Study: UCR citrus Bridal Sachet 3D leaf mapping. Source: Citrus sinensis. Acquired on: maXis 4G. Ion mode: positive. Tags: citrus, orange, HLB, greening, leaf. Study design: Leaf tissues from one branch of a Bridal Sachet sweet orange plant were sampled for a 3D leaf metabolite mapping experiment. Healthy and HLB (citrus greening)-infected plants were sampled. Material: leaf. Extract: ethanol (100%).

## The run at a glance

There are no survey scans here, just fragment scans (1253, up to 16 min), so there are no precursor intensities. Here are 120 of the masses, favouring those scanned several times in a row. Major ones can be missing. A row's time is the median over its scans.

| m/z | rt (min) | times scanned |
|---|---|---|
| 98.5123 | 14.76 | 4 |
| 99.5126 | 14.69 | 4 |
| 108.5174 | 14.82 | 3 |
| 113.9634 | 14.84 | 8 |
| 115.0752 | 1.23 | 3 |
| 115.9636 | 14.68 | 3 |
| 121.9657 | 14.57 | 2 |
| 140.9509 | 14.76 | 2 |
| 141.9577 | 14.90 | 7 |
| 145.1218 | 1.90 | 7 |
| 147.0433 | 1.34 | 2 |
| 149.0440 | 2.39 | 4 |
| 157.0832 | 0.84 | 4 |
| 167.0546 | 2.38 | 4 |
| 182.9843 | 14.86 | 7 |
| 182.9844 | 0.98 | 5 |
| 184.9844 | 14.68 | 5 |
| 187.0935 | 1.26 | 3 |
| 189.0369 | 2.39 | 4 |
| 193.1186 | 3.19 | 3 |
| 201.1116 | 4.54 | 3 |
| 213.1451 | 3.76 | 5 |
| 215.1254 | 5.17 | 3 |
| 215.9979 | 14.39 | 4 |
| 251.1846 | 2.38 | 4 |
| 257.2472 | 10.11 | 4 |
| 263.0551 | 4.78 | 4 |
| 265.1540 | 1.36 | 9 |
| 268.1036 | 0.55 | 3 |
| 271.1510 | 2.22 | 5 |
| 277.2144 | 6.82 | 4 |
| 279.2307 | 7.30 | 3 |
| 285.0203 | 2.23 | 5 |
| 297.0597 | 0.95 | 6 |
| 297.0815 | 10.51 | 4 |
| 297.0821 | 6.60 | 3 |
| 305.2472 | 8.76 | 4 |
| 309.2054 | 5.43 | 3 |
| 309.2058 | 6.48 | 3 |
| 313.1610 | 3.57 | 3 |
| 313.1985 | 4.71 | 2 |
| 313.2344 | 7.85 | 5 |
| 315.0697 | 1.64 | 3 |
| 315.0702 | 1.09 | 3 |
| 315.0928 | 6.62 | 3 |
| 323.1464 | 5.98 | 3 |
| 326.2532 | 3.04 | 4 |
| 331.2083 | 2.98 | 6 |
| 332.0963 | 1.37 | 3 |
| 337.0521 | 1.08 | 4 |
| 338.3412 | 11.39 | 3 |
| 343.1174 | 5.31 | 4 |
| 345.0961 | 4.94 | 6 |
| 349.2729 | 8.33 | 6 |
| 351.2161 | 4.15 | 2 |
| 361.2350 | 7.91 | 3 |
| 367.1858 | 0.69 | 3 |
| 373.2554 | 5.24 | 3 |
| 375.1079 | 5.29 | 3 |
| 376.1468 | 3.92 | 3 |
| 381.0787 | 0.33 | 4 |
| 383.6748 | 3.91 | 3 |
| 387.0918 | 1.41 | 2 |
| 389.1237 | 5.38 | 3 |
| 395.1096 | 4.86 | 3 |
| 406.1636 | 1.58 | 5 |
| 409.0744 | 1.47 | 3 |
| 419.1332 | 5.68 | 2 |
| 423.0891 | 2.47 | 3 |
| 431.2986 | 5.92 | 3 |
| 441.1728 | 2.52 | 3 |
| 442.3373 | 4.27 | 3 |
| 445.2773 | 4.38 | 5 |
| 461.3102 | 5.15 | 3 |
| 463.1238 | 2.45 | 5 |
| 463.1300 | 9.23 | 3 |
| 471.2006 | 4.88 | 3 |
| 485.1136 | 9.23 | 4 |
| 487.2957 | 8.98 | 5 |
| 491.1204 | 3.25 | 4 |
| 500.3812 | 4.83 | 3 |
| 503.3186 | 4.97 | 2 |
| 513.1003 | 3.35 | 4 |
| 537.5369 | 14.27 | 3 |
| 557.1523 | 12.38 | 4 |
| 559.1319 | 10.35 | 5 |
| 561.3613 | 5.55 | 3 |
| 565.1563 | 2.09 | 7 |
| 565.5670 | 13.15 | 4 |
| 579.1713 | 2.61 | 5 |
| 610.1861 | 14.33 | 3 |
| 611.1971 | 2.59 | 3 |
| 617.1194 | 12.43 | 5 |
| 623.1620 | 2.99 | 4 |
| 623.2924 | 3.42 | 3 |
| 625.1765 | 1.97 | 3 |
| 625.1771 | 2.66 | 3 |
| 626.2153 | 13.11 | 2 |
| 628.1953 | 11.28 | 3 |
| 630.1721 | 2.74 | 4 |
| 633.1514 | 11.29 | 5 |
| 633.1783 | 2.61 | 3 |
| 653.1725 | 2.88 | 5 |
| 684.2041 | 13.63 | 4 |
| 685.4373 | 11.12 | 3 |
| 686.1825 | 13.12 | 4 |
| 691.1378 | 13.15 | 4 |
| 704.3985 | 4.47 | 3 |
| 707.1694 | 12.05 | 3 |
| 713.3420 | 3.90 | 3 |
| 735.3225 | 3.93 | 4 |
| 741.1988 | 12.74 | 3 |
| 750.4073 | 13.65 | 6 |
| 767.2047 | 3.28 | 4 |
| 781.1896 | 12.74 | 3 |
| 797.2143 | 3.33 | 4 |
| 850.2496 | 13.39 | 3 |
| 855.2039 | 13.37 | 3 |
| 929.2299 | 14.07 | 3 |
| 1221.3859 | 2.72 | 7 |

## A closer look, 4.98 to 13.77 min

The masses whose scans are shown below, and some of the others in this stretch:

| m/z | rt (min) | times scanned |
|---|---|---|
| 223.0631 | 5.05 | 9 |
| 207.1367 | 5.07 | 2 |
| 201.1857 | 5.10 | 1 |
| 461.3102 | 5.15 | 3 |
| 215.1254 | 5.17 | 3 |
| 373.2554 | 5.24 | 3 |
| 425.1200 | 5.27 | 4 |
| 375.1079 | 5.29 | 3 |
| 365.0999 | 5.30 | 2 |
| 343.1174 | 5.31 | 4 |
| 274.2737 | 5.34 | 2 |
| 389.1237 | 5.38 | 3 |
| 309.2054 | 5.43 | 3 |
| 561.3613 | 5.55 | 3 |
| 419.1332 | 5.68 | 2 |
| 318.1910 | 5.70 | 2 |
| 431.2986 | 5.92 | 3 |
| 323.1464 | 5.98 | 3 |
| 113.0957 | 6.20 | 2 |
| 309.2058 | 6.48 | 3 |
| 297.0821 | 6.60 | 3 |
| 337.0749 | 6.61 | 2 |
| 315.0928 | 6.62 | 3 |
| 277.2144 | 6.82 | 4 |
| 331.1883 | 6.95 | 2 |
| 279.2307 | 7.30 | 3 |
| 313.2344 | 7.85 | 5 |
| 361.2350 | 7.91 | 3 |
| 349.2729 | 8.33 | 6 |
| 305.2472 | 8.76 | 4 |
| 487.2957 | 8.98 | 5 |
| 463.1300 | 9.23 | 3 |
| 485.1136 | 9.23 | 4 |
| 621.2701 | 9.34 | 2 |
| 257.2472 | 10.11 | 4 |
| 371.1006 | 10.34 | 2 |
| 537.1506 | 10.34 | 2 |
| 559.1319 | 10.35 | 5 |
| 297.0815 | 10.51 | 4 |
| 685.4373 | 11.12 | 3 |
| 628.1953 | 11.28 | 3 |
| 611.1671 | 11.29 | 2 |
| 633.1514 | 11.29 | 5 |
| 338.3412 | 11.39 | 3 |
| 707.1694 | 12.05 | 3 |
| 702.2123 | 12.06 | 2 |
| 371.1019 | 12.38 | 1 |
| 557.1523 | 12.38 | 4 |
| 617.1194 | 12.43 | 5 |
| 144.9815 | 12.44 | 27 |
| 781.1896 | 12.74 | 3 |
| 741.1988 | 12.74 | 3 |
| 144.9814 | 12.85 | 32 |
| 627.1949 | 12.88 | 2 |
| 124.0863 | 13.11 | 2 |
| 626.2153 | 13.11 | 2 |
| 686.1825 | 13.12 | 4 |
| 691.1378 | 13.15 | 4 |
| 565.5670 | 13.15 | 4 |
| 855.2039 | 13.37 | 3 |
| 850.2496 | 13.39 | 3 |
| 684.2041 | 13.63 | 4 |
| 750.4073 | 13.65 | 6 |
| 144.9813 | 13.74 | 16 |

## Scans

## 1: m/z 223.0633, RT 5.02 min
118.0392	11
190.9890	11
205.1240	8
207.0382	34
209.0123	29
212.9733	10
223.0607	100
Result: Reads as calcium adduct ion (CaC10H15O3+). This scan alone may not settle the call.

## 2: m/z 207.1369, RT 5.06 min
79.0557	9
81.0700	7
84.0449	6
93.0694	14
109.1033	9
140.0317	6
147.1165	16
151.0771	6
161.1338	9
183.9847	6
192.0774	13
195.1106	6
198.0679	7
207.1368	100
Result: Best ion formula, uncertain: C13H19O2+.

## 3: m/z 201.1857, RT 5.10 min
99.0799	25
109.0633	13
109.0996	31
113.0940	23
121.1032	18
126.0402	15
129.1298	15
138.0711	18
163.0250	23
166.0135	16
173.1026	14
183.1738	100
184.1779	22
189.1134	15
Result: Best ion formula, uncertain: C12H25O2+. Much of the strong signal is not assigned to this ion.

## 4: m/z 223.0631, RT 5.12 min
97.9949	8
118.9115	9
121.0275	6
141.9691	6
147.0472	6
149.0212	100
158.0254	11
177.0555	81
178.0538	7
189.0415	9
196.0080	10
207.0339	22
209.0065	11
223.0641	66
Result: Reads as calcium adduct ion (CaC10H15O3+).

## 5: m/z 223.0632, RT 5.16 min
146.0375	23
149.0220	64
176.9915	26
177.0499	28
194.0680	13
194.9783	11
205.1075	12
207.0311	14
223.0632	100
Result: Reads as calcium adduct ion (CaC10H15O3+). This scan alone may not settle the call.

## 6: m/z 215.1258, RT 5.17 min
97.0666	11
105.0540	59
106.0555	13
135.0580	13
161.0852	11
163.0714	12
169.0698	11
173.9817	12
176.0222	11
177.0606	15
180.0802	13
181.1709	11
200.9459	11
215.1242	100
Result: Unknown.

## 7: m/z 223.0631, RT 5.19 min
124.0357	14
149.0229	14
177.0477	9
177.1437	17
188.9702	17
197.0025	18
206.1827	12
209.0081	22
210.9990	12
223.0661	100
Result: Reads as calcium adduct ion (CaC10H15O3+). This scan alone may not settle the call.

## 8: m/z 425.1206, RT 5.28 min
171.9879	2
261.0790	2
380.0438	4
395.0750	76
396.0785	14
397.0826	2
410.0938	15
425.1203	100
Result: Likely formula C21H22O8 ([M+Na]+, ion C21H22NaO8+). Class: Flavonoids. This scan alone may not settle the call.
Peaks:
425.1203 C21H22NaO8+ (precursor)
395.0750 C19H16NaO8+ (C2H6 lost)

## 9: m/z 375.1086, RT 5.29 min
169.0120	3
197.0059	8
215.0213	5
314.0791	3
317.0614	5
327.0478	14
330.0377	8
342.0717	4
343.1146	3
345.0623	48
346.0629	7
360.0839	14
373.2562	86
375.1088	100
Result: The ion is C19H19O8+.

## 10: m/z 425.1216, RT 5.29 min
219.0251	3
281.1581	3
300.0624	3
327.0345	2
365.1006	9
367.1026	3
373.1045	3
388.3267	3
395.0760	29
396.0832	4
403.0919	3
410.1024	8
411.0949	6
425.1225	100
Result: Likely formula C21H22O8 ([M+Na]+, ion C21H22NaO8+). Class: Flavonoids. This scan alone may not settle the call.
Peaks:
425.1225 C21H22NaO8+ (precursor)
395.0760 C19H16NaO8+ (C2H6 lost)
219.0251 C9H8NaO5+

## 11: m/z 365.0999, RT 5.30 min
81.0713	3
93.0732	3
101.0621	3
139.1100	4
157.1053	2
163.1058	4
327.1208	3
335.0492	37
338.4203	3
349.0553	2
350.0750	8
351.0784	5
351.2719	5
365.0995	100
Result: Likely formula C19H18O6 ([M+Na]+, ion C19H18NaO6+).
Chance of each structure for C19H18O6 [M+Na]+:
zapotin, COc1cccc(OC)c1-c1cc(=O)c2c(OC)c(OC)ccc2o1: 0.13
5-methoxy-2-(2,3,4-trimethoxyphenyl)chromen-4-one, COc1ccc(-c2cc(=O)c3c(OC)cccc3o2)c(OC)c1OC: 0.04
COc1cc(O)c2c(=O)c(OC)c(-c3ccc(C)c(OC)c3)oc2c1: 0.03
not listed: 0.80
Peaks:
365.0995 C19H18NaO6+ (precursor)
335.0492 C17H12NaO6+ (C2H6 lost)

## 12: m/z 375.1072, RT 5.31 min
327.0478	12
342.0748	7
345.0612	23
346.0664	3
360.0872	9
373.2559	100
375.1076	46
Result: The ion is C19H19O8+. This scan alone may not settle the call. Much of the strong signal is not assigned to this ion.

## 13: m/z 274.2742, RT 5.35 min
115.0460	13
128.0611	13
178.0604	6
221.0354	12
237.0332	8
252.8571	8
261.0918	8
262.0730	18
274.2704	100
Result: Best ion formula, uncertain: C16H36NO2+. This scan alone may not settle the call.

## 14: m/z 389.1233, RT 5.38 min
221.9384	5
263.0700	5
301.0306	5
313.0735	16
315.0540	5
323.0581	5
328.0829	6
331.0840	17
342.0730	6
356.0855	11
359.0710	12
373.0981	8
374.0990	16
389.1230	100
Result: Likely formula C20H20O8 ([M+H]+, ion C20H21O8+).

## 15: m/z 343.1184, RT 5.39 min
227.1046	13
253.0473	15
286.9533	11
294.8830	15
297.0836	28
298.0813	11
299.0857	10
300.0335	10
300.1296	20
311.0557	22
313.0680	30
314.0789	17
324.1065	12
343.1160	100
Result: Elutes with scan 11, and the two masses fit one molecule, C19H18O6, as [M+Na]+ there and [M+H]+ here. The ion is then C19H19O6+.

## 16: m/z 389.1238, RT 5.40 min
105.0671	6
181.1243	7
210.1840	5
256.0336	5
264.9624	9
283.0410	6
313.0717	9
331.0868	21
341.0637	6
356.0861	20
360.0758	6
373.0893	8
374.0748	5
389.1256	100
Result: Best ion formula, uncertain: C20H21O8+.

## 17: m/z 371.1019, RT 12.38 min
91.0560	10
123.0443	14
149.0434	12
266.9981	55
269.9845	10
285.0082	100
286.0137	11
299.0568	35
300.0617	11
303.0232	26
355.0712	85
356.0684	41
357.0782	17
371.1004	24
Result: Reads as siloxane background ion.

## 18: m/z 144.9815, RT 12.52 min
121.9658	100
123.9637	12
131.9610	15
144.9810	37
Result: Reads as inorganic or metal-containing ion.

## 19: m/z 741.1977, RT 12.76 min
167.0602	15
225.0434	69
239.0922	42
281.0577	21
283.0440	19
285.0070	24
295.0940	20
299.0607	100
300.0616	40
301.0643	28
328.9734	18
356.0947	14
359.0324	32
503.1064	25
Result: Reads as siloxane background ion. This scan alone may not settle the call.

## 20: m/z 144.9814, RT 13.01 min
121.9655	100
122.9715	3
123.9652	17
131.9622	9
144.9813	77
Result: Reads as inorganic or metal-containing ion.

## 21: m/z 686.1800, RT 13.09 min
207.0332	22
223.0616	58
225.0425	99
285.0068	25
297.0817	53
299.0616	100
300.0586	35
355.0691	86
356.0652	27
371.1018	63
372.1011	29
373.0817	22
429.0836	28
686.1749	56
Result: Reads as siloxane background ion.

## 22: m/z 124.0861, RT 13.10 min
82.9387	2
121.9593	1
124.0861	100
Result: The ion is C6H10N3+. This scan alone may not settle the call.

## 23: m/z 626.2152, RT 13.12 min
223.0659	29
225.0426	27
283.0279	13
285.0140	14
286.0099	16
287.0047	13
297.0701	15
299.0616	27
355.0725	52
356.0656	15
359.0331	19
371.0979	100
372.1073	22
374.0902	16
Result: Reads as siloxane background ion. This scan alone may not settle the call.

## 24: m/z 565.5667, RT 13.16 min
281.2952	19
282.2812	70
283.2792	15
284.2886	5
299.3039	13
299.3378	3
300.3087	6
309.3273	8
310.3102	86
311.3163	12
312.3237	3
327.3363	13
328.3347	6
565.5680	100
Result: Likely N-[2-(hexadecanoylamino)ethyl]octadecanamide, CCCCCCCCCCCCCCCCCC(=O)NCCNC(=O)CCCCCCCCCCCCCCC or a close isomer (C36H72N2O2, [M+H]+).
Peaks:
565.5680 C36H73N2O2+ (precursor)
327.3363 C20H43N2O+
310.3102 C20H40NO+
309.3273 C20H41N2+
299.3039 C18H39N2O+
281.2952 C18H37N2+

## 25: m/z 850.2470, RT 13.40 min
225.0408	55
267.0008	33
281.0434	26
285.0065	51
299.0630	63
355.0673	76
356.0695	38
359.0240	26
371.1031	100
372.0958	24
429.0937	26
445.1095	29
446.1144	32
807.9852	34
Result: Reads as siloxane background ion. This scan alone may not settle the call.

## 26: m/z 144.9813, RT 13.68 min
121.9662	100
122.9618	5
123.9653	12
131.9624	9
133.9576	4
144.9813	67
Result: Reads as inorganic or metal-containing ion.

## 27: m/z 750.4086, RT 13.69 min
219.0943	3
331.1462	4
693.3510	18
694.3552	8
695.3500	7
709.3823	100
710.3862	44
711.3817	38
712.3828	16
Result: Ranked ion formulas (unconfirmed): C39H60NO13+, score 0.13.

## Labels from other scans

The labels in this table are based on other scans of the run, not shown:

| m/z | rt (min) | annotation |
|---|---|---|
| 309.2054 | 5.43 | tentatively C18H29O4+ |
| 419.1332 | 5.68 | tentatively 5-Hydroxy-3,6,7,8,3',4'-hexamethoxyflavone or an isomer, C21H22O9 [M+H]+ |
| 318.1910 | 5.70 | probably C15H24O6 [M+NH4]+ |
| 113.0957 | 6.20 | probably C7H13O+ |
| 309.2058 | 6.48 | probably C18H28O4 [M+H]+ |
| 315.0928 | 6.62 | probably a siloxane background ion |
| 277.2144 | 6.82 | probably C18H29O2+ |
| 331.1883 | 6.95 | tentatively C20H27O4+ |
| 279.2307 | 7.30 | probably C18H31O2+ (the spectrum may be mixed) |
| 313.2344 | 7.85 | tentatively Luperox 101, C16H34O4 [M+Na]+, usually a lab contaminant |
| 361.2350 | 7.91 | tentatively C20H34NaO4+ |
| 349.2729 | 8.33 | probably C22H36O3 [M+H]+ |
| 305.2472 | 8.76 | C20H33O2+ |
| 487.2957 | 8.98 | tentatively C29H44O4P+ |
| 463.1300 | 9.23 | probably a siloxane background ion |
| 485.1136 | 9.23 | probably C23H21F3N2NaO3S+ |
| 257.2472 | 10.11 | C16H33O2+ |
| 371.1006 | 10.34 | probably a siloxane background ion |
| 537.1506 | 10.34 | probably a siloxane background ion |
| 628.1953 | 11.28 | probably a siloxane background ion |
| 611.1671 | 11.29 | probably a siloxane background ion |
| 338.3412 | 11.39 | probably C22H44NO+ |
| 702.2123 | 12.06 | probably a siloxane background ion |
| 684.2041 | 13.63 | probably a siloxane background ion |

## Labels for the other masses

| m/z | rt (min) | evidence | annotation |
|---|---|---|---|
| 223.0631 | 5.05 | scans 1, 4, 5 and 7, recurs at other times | probably a calcium adduct ion (perhaps background, or a peak's tail) |
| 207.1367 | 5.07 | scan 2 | tentatively C13H19O2+ |
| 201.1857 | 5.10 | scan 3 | tentatively C12H25O2+ (the spectrum may be mixed) |
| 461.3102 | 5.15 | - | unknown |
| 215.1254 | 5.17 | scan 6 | unknown |
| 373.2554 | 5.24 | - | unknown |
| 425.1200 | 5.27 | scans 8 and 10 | probably C21H22O8 [M+Na]+ |
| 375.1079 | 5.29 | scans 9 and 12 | probably C19H19O8+ |
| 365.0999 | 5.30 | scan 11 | probably C19H18O6 [M+Na]+ |
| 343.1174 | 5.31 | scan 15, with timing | probably [M+H]+ of the molecule that gives 365.0999 (C19H18O6) |
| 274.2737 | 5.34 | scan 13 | tentatively C16H36NO2+ |
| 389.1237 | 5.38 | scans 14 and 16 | probably C20H20O8 [M+H]+ |
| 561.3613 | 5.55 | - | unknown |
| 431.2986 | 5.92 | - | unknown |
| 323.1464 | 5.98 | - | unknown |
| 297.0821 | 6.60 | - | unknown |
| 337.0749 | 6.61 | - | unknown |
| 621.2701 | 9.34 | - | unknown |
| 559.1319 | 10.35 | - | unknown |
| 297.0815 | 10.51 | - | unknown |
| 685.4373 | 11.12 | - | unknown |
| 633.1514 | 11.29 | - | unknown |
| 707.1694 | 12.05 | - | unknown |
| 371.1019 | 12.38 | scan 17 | probably a siloxane background ion |
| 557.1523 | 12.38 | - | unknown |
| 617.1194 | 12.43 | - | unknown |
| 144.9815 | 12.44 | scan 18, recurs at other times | probably an inorganic or metal-containing ion (perhaps background, or a peak's tail) |
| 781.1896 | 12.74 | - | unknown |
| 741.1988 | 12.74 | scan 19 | probably a siloxane background ion |
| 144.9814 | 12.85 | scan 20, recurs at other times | probably an inorganic or metal-containing ion (perhaps background, or a peak's tail) |
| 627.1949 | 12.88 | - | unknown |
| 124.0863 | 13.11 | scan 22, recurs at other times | probably C6H10N3+ (perhaps background, or a peak's tail) |
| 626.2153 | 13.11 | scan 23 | probably a siloxane background ion |
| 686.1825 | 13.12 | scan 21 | probably a siloxane background ion |
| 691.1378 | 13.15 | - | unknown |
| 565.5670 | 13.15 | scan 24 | likely N-[2-(hexadecanoylamino)ethyl]octadecanamide or an isomer, C36H72N2O2 [M+H]+, usually a lab contaminant |
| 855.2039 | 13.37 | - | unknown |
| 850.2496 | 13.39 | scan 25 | probably a siloxane background ion |
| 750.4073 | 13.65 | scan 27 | unknown |
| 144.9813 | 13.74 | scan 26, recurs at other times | probably an inorganic or metal-containing ion (perhaps background, or a peak's tail) |

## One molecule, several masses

- At 5.30 min, 2 masses probably come from one molecule, C19H18O6: 365.0999 [M+Na]+ and 343.1174 [M+H]+.